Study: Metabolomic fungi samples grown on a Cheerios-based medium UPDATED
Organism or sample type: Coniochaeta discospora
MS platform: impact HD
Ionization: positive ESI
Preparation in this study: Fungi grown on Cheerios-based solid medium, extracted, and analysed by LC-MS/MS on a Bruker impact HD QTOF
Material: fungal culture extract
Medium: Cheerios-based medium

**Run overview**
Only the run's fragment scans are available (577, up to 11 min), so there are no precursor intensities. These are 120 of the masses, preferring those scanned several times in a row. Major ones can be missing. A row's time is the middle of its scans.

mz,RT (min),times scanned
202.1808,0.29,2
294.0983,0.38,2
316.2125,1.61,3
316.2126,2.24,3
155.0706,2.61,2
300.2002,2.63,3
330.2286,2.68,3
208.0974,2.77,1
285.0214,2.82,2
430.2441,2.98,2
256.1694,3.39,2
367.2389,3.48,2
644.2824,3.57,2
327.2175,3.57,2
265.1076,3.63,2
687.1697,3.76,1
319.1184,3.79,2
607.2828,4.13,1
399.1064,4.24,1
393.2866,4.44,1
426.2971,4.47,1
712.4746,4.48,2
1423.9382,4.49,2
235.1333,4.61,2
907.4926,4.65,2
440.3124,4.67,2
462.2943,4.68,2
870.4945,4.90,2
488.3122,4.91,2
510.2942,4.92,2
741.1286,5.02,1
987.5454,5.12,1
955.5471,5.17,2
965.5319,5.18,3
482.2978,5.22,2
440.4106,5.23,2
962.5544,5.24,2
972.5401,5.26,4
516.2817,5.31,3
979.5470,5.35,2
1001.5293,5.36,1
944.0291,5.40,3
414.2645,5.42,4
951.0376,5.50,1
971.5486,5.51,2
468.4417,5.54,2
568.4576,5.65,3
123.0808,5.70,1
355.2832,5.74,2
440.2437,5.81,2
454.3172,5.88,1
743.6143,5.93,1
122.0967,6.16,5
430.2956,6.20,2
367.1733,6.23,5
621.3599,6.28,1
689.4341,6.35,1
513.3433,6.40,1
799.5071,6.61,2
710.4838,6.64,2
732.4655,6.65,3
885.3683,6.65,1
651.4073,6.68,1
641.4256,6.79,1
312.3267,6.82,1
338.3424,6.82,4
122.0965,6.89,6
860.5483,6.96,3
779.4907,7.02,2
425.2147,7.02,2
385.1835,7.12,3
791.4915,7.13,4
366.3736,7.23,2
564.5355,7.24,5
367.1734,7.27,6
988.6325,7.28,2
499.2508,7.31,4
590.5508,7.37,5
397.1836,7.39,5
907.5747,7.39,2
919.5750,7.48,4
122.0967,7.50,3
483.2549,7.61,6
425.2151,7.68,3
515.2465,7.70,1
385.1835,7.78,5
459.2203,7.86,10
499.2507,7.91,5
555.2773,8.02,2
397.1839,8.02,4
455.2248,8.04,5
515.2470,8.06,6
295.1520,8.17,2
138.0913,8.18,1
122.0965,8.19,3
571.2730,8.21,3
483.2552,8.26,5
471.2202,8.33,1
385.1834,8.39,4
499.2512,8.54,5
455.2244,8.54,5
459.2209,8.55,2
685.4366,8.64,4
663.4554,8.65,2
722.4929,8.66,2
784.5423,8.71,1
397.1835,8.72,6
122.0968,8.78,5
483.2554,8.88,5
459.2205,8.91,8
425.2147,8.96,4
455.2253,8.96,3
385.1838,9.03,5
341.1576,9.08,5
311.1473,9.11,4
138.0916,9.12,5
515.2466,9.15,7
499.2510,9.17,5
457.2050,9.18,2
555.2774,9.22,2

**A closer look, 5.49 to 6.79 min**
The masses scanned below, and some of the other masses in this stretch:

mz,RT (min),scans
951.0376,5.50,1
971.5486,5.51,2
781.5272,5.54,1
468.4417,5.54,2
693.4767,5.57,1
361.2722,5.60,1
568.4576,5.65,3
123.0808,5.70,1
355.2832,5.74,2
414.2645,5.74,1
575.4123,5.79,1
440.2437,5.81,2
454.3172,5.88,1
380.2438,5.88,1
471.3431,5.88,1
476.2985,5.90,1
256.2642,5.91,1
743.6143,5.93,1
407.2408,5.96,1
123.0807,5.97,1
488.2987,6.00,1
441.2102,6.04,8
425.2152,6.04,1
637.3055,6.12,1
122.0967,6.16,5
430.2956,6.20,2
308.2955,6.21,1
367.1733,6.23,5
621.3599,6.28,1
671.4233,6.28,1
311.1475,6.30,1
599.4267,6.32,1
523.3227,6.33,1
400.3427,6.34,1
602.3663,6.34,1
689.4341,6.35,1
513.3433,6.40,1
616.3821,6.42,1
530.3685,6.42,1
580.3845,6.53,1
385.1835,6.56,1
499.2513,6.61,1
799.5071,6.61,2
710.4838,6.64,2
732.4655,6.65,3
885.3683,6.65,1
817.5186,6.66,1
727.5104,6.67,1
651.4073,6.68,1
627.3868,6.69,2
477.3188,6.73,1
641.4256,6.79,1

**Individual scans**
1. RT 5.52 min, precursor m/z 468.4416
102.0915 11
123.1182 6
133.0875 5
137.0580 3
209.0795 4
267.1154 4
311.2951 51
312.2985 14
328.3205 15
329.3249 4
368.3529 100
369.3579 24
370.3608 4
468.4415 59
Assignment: [M+H]+ of C29H57NO3; a weak lead is CCCCCCCCCCCCCCCCCC(=O)OCCN1C(C)(C)CC(O)CC1(C)C or something close to it.
Peaks: 102.0915 = C5H12NO+; 123.1182 = C9H15+; 311.2951 = C20H39O2+; 328.3205 = C20H42NO2+; 368.3529 = C23H46NO2+; 468.4415 = C29H58NO3+ (precursor)

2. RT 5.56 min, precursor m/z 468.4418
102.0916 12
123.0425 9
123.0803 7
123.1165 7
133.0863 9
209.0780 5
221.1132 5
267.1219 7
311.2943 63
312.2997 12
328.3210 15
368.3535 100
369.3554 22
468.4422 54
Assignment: [M+H]+ of C29H57NO3; a weak lead is CCCCCCCCCCCCCCCCCC(=O)OCCN1C(C)(C)CC(O)CC1(C)C or something close to it. Likely class: Fatty Acyls.
Peaks: 102.0916 = C5H12NO+; 123.1165 = C9H15+; 311.2943 = C20H39O2+; 328.3210 = C20H42NO2+; 368.3535 = C23H46NO2+; 468.4422 = C29H58NO3+ (precursor)

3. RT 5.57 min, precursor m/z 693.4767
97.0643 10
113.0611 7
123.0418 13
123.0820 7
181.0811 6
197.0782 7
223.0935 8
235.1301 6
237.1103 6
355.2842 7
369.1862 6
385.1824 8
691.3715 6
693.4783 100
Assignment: By mass alone: 113.0611 C6H9O2+. Formula: undetermined. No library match.

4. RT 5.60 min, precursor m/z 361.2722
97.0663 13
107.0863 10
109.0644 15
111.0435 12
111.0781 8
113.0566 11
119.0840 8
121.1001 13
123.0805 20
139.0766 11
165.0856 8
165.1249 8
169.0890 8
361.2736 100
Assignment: Ion formula probably C23H37O3+.
Peaks: 97.0663 = C6H9O+; 107.0863 = C8H11+; 109.0644 = C7H9O+; 111.0435 = C6H7O2+; 139.0766 = C8H11O2+; 361.2736 = C23H37O3+ (precursor)
Chance of each structure for C23H36O3 [M+H]+: CCCC1C2CCC3=CC(=O)CCC3(C)C2CCC1(C)COC(=O)CC, p=0.11; COC(C)(OC)C1CCC2C3CCC4=CC(=O)CCC4(C)C3CCC21C, p=0.07; CCCC1C2CCC3=CC(=O)CCC3(C)C2C(C)(O)CC1(C)CC(C)=O, p=0.06; CC12CCC(=O)C=C1CCC1C2CCC2(C)C1CCC2(O)CCCCO, p=0.06; other, p=0.70

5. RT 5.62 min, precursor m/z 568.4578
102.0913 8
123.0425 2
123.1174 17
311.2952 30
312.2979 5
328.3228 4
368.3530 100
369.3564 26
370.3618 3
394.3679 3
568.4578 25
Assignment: Ion C33H62NO6+, likely [M+H]+ of C33H61NO6; structure open.
Peaks: 102.0913 = C5H12NO+; 123.1174 = C9H15+; 311.2952 = C20H39O2+; 368.3530 = C23H46NO2+; 568.4578 = C33H62NO6+ (precursor)
Chance of each structure for C33H61NO6 [M+H]+: CCCCCCCCCCCCCCCCCC(=O)OCCN1C(C)(C)CC(OC(=O)CCC(=O)O)CC1(C)C (in silico), p=0.21; other, p=0.79

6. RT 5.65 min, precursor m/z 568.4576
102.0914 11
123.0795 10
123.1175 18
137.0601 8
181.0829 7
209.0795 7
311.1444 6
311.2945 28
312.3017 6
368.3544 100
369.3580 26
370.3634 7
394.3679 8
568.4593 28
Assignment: Ion C33H62NO6+, likely [M+H]+ of C33H61NO6; structure open.
Peaks: 102.0914 = C5H12NO+; 123.1175 = C9H15+; 311.2945 = C20H39O2+; 368.3544 = C23H46NO2+; 394.3679 = C25H48NO2+; 568.4593 = C33H62NO6+ (precursor)
Chance of each structure for C33H61NO6 [M+H]+: CCCCCCCCCCCCCCCCCC(=O)OCCN1C(C)(C)CC(OC(=O)CCC(=O)O)CC1(C)C (in silico), p=0.21; other, p=0.79

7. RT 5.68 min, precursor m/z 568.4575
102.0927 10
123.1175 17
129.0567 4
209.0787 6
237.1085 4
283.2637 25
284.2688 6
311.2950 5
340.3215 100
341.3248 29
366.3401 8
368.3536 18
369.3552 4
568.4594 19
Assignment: Ion C33H62NO6+, likely [M+H]+ of C33H61NO6; structure open. This scan alone may not settle the call.
Peaks: 102.0927 = C5H12NO+; 123.1175 = C9H15+; 283.2637 = C18H35O2+; 311.2950 = C20H39O2+; 340.3215 = C21H42NO2+; 366.3401 = C23H44NO2+; 368.3536 = C23H46NO2+; 568.4594 = C33H62NO6+ (precursor)
Chance of each structure for C33H61NO6 [M+H]+: CCCCCCCCCCCCCCCCCC(=O)OCCN1C(C)(C)CC(OC(=O)CCC(=O)O)CC1(C)C (in silico), p=0.15; other, p=0.85

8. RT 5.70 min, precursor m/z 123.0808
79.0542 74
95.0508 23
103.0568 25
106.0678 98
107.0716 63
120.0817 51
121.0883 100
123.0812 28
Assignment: Mass differences fit C2H4 to 95.0508. By mass alone: 79.0542 C6H7+. Formula: undetermined. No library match.

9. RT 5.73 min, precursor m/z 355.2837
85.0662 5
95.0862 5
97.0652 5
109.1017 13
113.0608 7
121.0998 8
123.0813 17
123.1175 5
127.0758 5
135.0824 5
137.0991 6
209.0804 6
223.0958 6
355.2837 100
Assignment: Ion formula probably C21H39O4+.
Peaks: 85.0662 = C5H9O+; 95.0862 = C7H11+; 97.0652 = C6H9O+; 109.1017 = C8H13+; 113.0608 = C6H9O2+; 123.1175 = C9H15+; 127.0758 = C7H11O2+; 355.2837 = C21H39O4+ (precursor)

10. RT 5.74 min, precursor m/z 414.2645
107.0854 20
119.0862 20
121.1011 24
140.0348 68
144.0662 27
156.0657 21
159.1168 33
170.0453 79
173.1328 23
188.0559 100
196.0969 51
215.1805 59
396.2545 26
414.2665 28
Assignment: Ion C25H36NO4+, likely [M+H]+ of C25H35NO4; structure open.
Peaks: 107.0854 = C8H11+; 119.0862 = C9H11+; 121.1011 = C9H13+; 140.0348 = C6H6NO3+; 144.0662 = C6H10NO3+; 156.0657 = C7H10NO3+; 159.1168 = C12H15+; 170.0453 = C7H8NO4+; 173.1328 = C13H17+; 196.0969 = C10H14NO3+; 215.1805 = C16H23+; 396.2545 = C25H34NO3+ (H2O lost); 414.2665 = C25H36NO4+ (precursor)
Chance of each structure for C25H35NO4 [M+H]+: Phomasetin, CC=CC=CC1C(C)=CC2CC(C)CCC2C1(C)C(O)=C1C(=O)C(CO)N(C)C1=O, p=0.48; Coniosetin, CC=CC=CC1C(C)=CC2CC(C)CCC2C1(C)C(O)=C1C(=O)C(C(C)O)N=C1O, p=0.16; other, p=0.36

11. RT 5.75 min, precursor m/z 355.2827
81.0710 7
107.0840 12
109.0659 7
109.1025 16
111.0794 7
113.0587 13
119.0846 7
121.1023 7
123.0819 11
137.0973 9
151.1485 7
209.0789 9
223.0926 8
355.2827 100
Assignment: Ion formula probably C21H39O4+. This scan alone may not settle the call.
Peaks: 81.0710 = C6H9+; 109.0659 = C7H9O+; 109.1025 = C8H13+; 119.0846 = C9H11+; 121.1023 = C9H13+; 137.0973 = C9H13O+; 151.1485 = C11H19+; 355.2827 = C21H39O4+ (precursor)

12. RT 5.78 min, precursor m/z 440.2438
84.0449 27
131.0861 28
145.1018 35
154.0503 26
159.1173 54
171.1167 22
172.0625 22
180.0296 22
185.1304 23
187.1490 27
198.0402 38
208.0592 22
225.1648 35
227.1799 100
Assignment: Ion formula probably C26H34NO5+.
Peaks: 84.0449 = C4H6NO+; 131.0861 = C10H11+; 145.1018 = C11H13+; 154.0503 = C7H8NO3+; 159.1173 = C12H15+; 171.1167 = C13H15+; 180.0296 = C8H6NO4+; 187.1490 = C14H19+; 198.0402 = C8H8NO5+; 225.1648 = C17H21+; 227.1799 = C17H23+

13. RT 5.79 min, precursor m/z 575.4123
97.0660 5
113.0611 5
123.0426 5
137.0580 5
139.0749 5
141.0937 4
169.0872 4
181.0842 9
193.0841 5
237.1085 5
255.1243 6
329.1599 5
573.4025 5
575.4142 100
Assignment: By mass alone: 113.0611 C6H9O2+, 97.0660 C6H9O+. Formula: undetermined. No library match.

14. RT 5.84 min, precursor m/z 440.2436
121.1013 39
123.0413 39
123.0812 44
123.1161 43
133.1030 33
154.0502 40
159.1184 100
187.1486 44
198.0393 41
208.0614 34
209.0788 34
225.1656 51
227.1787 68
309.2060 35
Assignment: Ion formula probably C26H34NO5+.
Peaks: 121.1013 = C9H13+; 123.1161 = C9H15+; 154.0502 = C7H8NO3+; 159.1184 = C12H15+; 187.1486 = C14H19+; 198.0393 = C8H8NO5+; 208.0614 = C10H10NO4+; 225.1656 = C17H21+; 227.1787 = C17H23+; 309.2060 = C18H29O4+

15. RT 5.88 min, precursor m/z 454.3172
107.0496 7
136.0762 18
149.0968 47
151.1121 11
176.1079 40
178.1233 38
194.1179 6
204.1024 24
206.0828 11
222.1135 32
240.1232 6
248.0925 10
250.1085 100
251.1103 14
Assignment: Ion formula probably C25H44NO6+. This ion alone may not settle the call.
Peaks: 107.0496 = C7H7O+; 136.0762 = C8H10NO+; 149.0968 = C10H13O+; 151.1121 = C10H15O+; 176.1079 = C11H14NO+; 178.1233 = C11H16NO+; 194.1179 = C11H16NO2+; 204.1024 = C12H14NO2+; 206.0828 = C11H12NO3+; 222.1135 = C12H16NO3+; 240.1232 = C12H18NO4+; 248.0925 = C13H14NO4+

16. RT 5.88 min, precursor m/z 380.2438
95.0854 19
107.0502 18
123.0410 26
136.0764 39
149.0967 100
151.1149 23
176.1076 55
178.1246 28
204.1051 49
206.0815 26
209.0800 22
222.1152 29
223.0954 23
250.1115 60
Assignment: Ion C21H34NO5+, likely [M+H]+ of C21H33NO5; structure open.
Peaks: 95.0854 = C7H11+; 107.0502 = C7H7O+; 136.0764 = C8H10NO+; 149.0967 = C10H13O+; 176.1076 = C11H14NO+; 206.0815 = C11H12NO3+; 223.0954 = C12H15O4+

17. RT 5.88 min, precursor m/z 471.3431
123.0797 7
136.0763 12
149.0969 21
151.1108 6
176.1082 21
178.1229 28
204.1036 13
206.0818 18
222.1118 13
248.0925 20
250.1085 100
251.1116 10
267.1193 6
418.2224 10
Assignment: Ion formula probably C25H47N2O6+. This ion alone may not settle the call.
Peaks: 136.0763 = C8H10NO+; 149.0969 = C10H13O+; 176.1082 = C11H14NO+; 178.1229 = C11H16NO+; 204.1036 = C12H14NO2+; 206.0818 = C11H12NO3+; 222.1118 = C12H16NO3+; 248.0925 = C13H14NO4+; 250.1085 = C13H16NO4+

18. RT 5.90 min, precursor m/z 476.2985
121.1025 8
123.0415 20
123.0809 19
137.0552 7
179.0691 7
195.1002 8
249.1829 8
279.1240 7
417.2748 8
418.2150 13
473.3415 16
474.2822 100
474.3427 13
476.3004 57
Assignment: Ion formula probably C25H43NNaO6+. This scan alone may not settle the call.

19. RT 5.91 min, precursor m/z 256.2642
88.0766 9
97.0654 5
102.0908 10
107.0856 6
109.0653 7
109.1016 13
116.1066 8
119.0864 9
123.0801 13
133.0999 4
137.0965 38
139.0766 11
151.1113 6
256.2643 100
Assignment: Composition C16H34NO+; not identified further.

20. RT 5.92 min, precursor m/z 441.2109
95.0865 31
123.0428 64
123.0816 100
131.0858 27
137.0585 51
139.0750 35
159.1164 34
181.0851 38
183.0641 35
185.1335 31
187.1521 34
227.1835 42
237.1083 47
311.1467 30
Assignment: Ion formula probably C22H33O9+. This scan alone may not settle the call.

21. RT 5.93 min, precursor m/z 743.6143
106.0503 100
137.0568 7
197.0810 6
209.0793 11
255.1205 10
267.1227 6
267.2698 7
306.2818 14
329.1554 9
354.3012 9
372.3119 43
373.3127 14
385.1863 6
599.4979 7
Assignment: Ion C42H83N2O8+, likely [2M+H]+ of C21H41NO4; structure open. This ion alone may not settle the call.
Peaks: 106.0503 = C3H8NO3+; 197.0810 = C10H13O4+; 255.1205 = C8H19N2O7+; 267.1227 = C14H19O5+; 267.2698 = C18H35O+; 306.2818 = C20H36NO+; 354.3012 = C21H40NO3+; 372.3119 = C21H42NO4+; 385.1863 = C19H29O8+; 599.4979 = C34H67N2O6+

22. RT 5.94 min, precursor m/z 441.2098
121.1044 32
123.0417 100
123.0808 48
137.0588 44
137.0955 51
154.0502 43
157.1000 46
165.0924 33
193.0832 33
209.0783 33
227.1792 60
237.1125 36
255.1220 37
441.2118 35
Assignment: Ion C20H34NaO9+, likely [M+Na]+ of C20H34O9; structure open. This scan alone may not settle the call.
Peaks: 137.0955 = C9H13O+; 165.0924 = C10H13O2+; 193.0832 = C9H14NaO3+; 237.1125 = C13H17O4+; 441.2118 = C20H34NaO9+ (precursor)

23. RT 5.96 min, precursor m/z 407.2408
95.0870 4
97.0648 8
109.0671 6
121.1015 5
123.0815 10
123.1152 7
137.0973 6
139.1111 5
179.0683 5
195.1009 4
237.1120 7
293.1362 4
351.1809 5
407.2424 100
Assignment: Ion formula probably C21H36NaO6+. This scan alone may not settle the call.
Peaks: 97.0648 = C6H9O+; 121.1015 = C9H13+; 137.0973 = C9H13O+; 139.1111 = C9H15O+; 179.0683 = C8H12NaO3+; 293.1362 = C14H22NaO5+; 351.1809 = C17H28NaO6+ (C4H8 lost); 407.2424 = C21H36NaO6+ (precursor)
Chance of each structure for C21H36O6 [M+Na]+: trimethyl 1,3,5-tripropylcyclohexane-1,3,5-tricarboxylate, CCCC1(C(=O)OC)CC(CCC)(C(=O)OC)CC(CCC)(C(=O)OC)C1, p=0.23; other, p=0.77

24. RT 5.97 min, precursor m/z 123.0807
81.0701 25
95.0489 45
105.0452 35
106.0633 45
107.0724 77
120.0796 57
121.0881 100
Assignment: Mass differences fit C2H4 to 95.0489, C2H2O to 81.0701. By mass alone: 81.0701 C6H9+. Formula: undetermined. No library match.

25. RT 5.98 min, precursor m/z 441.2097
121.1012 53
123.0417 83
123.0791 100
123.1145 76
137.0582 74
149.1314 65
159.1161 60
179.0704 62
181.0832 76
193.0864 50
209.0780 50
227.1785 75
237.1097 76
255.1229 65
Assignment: Ion formula probably C22H33O9+. This scan alone may not settle the call.

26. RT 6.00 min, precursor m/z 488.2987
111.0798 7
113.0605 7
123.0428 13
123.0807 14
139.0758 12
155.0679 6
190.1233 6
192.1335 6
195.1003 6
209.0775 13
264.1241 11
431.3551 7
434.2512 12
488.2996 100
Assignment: Ion formula probably C26H43NNaO6+. This scan alone may not settle the call.
Peaks: 111.0798 = C7H11O+; 113.0605 = C6H9O2+; 139.0758 = C8H11O2+; 155.0679 = C6H12NaO3+; 190.1233 = C12H16NO+; 195.1003 = C9H16NaO3+; 264.1241 = C14H18NO4+; 434.2512 = C22H37NNaO6+ (C4H6 lost); 488.2996 = C26H43NNaO6+ (precursor)

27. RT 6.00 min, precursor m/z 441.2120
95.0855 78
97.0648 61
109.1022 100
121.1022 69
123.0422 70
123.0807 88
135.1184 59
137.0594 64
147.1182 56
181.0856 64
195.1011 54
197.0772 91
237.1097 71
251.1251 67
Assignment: Ion formula probably C22H33O9+. This scan alone may not settle the call.

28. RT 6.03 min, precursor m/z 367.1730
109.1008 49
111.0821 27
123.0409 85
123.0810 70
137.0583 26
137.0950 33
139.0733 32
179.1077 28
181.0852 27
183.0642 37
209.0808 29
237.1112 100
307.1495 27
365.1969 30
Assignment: Ion formula probably C19H27O7+. This scan alone may not settle the call.

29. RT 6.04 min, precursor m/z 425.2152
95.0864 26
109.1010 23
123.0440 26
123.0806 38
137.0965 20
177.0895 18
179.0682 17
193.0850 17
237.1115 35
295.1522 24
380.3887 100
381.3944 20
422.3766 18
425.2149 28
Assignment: Ion formula probably C20H34NaO8+. This scan alone may not settle the call.
Peaks: 95.0864 = C7H11+; 109.1010 = C8H13+; 137.0965 = C9H13O+; 177.0895 = C9H14NaO2+; 179.0682 = C8H12NaO3+; 295.1522 = C14H24NaO5+; 425.2149 = C20H34NaO8+ (precursor)

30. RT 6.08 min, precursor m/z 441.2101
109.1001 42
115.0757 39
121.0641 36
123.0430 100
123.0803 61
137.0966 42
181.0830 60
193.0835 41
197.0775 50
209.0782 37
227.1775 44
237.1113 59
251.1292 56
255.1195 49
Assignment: Ion formula probably C20H34NaO9+. This scan alone may not settle the call.
Peaks: 115.0757 = C6H11O2+; 121.0641 = C8H9O+; 137.0966 = C9H13O+; 181.0830 = C8H14NaO3+; 193.0835 = C9H14NaO3+; 197.0775 = C8H14NaO4+; 251.1292 = C14H19O4+; 255.1195 = C11H20NaO5+

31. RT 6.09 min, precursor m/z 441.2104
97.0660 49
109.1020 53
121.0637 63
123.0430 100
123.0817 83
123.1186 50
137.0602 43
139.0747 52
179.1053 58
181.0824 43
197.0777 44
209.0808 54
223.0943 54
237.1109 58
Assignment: Ion formula probably C20H34NaO9+. This scan alone may not settle the call.
Peaks: 97.0660 = C6H9O+; 109.1020 = C8H13+; 121.0637 = C6H10NaO+; 139.0747 = C8H11O2+; 179.1053 = C9H16NaO2+; 197.0777 = C8H14NaO4+; 223.0943 = C10H16NaO4+

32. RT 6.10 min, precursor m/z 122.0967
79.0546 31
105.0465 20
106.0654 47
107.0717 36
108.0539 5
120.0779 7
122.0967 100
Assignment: Ion C8H12N+, likely [M+H]+ of C8H11N; structure open. This scan alone may not settle the call.
Peaks: 79.0546 = C6H7+ (C2H5N lost); 106.0654 = C7H8N+ (CH4 lost); 122.0967 = C8H12N+ (precursor)
Chance of each structure for C8H11N [M+H]+: 2,4,6-Trimethylpyridine, Cc1cc(C)nc(C)c1, p=0.17; 3,5-Xylidine, Cc1cc(C)cc(N)c1, p=0.03; 2,3-Xylidine, Cc1cccc(N)c1C, p=0.03; 2,4-Dimethylaniline, Cc1ccc(N)c(C)c1, p=0.03; other, p=0.74

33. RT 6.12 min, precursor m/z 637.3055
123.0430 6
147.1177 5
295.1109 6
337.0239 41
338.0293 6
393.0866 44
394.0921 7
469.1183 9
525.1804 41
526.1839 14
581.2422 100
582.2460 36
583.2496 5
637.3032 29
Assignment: Ion formula probably C33H51O8P2+.
Peaks: 147.1177 = C11H15+; 337.0239 = C11H15O8P2+; 393.0866 = C15H23O8P2+; 469.1183 = C21H27O8P2+; 525.1804 = C25H35O8P2+; 581.2422 = C29H43O8P2+ (C4H8 lost); 637.3032 = C33H51O8P2+ (precursor)
Chance of each structure for C33H50O8P2 [M+H]+: CC(C)(C)c1ccc(OP2(=O)OCC3(CO2)COP(=O)(Oc2ccc(C(C)(C)C)cc2C(C)(C)C)OC3)c(C(C)(C)C)c1, p=0.47; other, p=0.53

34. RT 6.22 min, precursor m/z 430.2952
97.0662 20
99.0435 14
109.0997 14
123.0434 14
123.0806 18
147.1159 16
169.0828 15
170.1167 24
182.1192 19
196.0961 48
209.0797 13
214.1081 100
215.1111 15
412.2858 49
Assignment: Tentatively CCC(C)c1c(O)c(C(=O)C2C3C(C)CC(C)CC3C=CC2C2(C)OC2C)c(O)n1C (C26H39NO4, [M+H]+).
Peaks: 97.0662 = C6H9O+; 99.0435 = C5H7O2+; 170.1167 = C9H16NO2+; 182.1192 = C10H16NO2+; 196.0961 = C10H14NO3+; 214.1081 = C10H16NO4+; 412.2858 = C26H38NO3+ (H2O lost)
Chance of each structure for C26H39NO4 [M+H]+: CCC(C)c1c(O)c(C(=O)C2C3C(C)CC(C)CC3C=CC2C2(C)OC2C)c(O)n1C, p=0.55; other, p=0.45

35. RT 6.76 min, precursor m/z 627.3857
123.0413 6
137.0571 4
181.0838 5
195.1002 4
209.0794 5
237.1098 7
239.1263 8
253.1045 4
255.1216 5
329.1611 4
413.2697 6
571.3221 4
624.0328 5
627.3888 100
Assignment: Ion formula probably C35H56NaO8+.
Peaks: 181.0838 = C8H14NaO3+; 195.1002 = C9H16NaO3+; 237.1098 = C11H18NaO4+; 239.1263 = C11H20NaO4+; 253.1045 = C11H18NaO5+; 329.1611 = C16H25O7+; 571.3221 = C31H48NaO8+ (C4H8 lost); 627.3888 = C35H56NaO8+ (precursor)

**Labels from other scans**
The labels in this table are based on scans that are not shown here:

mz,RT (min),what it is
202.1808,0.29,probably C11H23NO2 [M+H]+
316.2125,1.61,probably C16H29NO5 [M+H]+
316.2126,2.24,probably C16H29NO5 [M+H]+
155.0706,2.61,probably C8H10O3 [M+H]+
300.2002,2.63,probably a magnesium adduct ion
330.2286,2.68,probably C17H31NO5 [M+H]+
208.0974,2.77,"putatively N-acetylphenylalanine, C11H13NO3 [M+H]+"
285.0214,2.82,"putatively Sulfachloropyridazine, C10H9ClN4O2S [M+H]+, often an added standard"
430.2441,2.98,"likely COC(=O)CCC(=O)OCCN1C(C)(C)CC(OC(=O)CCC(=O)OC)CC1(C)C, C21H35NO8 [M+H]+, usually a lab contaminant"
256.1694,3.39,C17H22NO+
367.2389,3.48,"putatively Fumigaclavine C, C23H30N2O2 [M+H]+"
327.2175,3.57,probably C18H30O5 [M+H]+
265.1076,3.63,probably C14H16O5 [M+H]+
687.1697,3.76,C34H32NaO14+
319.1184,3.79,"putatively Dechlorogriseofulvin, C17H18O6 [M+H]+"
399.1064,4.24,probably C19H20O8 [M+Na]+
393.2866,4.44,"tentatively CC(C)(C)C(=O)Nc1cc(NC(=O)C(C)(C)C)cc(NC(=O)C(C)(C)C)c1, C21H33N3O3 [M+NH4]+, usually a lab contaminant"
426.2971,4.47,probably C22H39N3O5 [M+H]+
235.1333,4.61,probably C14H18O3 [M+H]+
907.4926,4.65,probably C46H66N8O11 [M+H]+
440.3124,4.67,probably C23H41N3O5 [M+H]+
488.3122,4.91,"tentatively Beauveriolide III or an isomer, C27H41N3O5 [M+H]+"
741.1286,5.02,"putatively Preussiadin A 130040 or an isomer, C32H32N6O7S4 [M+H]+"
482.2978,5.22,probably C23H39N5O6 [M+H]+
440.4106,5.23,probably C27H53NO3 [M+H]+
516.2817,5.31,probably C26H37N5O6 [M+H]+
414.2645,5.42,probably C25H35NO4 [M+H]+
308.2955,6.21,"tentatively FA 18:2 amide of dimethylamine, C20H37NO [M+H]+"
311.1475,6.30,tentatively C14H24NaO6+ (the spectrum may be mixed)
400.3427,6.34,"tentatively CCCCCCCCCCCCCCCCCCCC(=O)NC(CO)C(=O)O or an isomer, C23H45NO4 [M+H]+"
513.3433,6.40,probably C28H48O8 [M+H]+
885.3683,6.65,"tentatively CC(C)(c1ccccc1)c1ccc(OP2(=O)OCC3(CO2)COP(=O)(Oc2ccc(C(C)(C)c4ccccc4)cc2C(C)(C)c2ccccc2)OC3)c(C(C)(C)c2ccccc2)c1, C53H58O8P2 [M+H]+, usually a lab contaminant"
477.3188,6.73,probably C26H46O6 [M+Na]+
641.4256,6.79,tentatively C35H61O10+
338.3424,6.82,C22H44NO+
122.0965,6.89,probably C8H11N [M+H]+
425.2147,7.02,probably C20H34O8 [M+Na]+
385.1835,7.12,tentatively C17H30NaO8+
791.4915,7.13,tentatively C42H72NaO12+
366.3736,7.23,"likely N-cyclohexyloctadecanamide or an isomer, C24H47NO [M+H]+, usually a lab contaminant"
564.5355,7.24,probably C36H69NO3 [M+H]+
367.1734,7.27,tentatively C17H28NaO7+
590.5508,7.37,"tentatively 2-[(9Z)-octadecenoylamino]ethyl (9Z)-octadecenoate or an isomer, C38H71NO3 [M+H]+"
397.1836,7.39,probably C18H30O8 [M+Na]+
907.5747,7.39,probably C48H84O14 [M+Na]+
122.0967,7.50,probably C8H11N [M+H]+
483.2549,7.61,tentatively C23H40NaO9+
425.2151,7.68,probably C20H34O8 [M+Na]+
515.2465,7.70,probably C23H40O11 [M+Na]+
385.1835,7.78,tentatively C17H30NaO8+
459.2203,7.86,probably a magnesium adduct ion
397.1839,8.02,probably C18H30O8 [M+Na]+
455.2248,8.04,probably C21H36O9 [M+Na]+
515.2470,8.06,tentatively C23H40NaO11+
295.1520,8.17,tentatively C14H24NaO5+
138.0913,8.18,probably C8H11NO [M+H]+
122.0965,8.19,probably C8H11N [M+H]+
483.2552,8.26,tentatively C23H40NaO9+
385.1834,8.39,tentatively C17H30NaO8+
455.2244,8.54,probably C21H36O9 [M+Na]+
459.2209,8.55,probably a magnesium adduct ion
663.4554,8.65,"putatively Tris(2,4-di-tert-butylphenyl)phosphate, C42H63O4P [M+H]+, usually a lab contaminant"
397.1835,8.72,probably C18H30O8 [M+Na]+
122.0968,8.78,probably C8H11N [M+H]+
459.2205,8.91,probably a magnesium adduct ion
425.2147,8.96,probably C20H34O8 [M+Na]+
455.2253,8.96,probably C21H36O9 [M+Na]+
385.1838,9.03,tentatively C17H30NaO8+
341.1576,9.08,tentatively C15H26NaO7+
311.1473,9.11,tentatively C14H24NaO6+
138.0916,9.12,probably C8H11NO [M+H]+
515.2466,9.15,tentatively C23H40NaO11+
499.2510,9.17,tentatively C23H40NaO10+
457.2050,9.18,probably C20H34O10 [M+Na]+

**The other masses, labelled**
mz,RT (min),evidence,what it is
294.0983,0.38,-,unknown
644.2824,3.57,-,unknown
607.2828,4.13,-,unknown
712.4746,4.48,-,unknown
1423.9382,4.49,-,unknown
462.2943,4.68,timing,probably [M+Na]+ of the molecule that gives 440.3124 (C23H41N3O5)
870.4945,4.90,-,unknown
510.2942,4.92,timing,probably [M+Na]+ of the molecule that gives 488.3122 (tentatively Beauveriolide III or an isomer)
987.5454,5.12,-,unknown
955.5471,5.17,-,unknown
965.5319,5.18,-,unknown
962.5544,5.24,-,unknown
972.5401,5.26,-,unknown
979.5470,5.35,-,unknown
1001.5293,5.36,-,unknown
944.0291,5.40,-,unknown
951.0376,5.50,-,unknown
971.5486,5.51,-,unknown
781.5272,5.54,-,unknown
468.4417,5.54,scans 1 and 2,"tentatively CCCCCCCCCCCCCCCCCC(=O)OCCN1C(C)(C)CC(O)CC1(C)C or an isomer, C29H57NO3 [M+H]+, usually a lab contaminant"
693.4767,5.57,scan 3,unknown
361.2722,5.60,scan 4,tentatively C23H37O3+
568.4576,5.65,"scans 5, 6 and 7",probably C33H61NO6 [M+H]+
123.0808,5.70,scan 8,unknown
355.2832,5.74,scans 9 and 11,tentatively C21H39O4+
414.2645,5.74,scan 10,probably C25H35NO4 [M+H]+
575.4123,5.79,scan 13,unknown
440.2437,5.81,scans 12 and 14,tentatively C26H34NO5+
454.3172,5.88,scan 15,tentatively C25H44NO6+
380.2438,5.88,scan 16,probably C21H33NO5 [M+H]+
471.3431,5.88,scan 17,tentatively C25H47N2O6+
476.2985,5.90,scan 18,tentatively C25H43NNaO6+
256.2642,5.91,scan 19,probably C16H34NO+
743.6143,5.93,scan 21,probably C21H41NO4 [2M+H]+
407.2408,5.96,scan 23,tentatively C21H36NaO6+
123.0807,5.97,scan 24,unknown
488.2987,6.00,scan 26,tentatively C26H43NNaO6+
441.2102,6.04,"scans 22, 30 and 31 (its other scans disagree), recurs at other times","probably C20H34O9 [M+Na]+ (perhaps background, or a peak's tail)"
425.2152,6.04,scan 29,tentatively C20H34NaO8+
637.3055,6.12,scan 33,tentatively C33H51O8P2+
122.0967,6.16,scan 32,probably C8H11N [M+H]+
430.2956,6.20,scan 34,"tentatively CCC(C)c1c(O)c(C(=O)C2C3C(C)CC(C)CC3C=CC2C2(C)OC2C)c(O)n1C, C26H39NO4 [M+H]+"
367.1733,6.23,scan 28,tentatively C19H27O7+
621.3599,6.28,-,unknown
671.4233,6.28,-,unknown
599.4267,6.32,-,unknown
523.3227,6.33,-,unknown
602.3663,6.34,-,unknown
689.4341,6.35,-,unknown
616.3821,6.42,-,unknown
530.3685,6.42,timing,probably [M+NH4]+ of the molecule that gives 513.3433 (C28H48O8)
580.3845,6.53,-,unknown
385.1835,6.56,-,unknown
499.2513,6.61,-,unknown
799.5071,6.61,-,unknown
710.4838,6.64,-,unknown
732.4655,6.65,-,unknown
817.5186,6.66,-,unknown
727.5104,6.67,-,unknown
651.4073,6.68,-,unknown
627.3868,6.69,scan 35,tentatively C35H56NaO8+
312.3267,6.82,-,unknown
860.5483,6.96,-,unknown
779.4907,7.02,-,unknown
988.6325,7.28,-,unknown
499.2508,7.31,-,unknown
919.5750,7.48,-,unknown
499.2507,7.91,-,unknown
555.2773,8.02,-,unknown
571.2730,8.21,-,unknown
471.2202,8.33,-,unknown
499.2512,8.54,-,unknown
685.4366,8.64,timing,"probably [M+Na]+ of the molecule that gives 663.4554 (putatively Tris(2,4-di-tert-butylphenyl)phosphate), usually a lab contaminant"
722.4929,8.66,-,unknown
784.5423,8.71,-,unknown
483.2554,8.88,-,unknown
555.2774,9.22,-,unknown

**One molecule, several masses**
- At 4.67 min, 2 masses probably come from one molecule, C23H41N3O5: 440.3124 [M+H]+ and 462.2943 [M+Na]+.
- At 4.91 min, 2 masses probably come from one molecule, tentatively Beauveriolide III or an isomer (C27H41N3O5): 488.3122 [M+H]+ and 510.2942 [M+Na]+.
- At 6.40 min, 2 masses probably come from one molecule, C28H48O8: 513.3433 [M+H]+ and 530.3685 [M+NH4]+.
- At 8.65 min, 2 masses probably come from one molecule, putatively Tris(2,4-di-tert-butylphenyl)phosphate (C42H63O4P), usually a lab contaminant: 663.4554 [M+H]+ and 685.4366 [M+Na]+.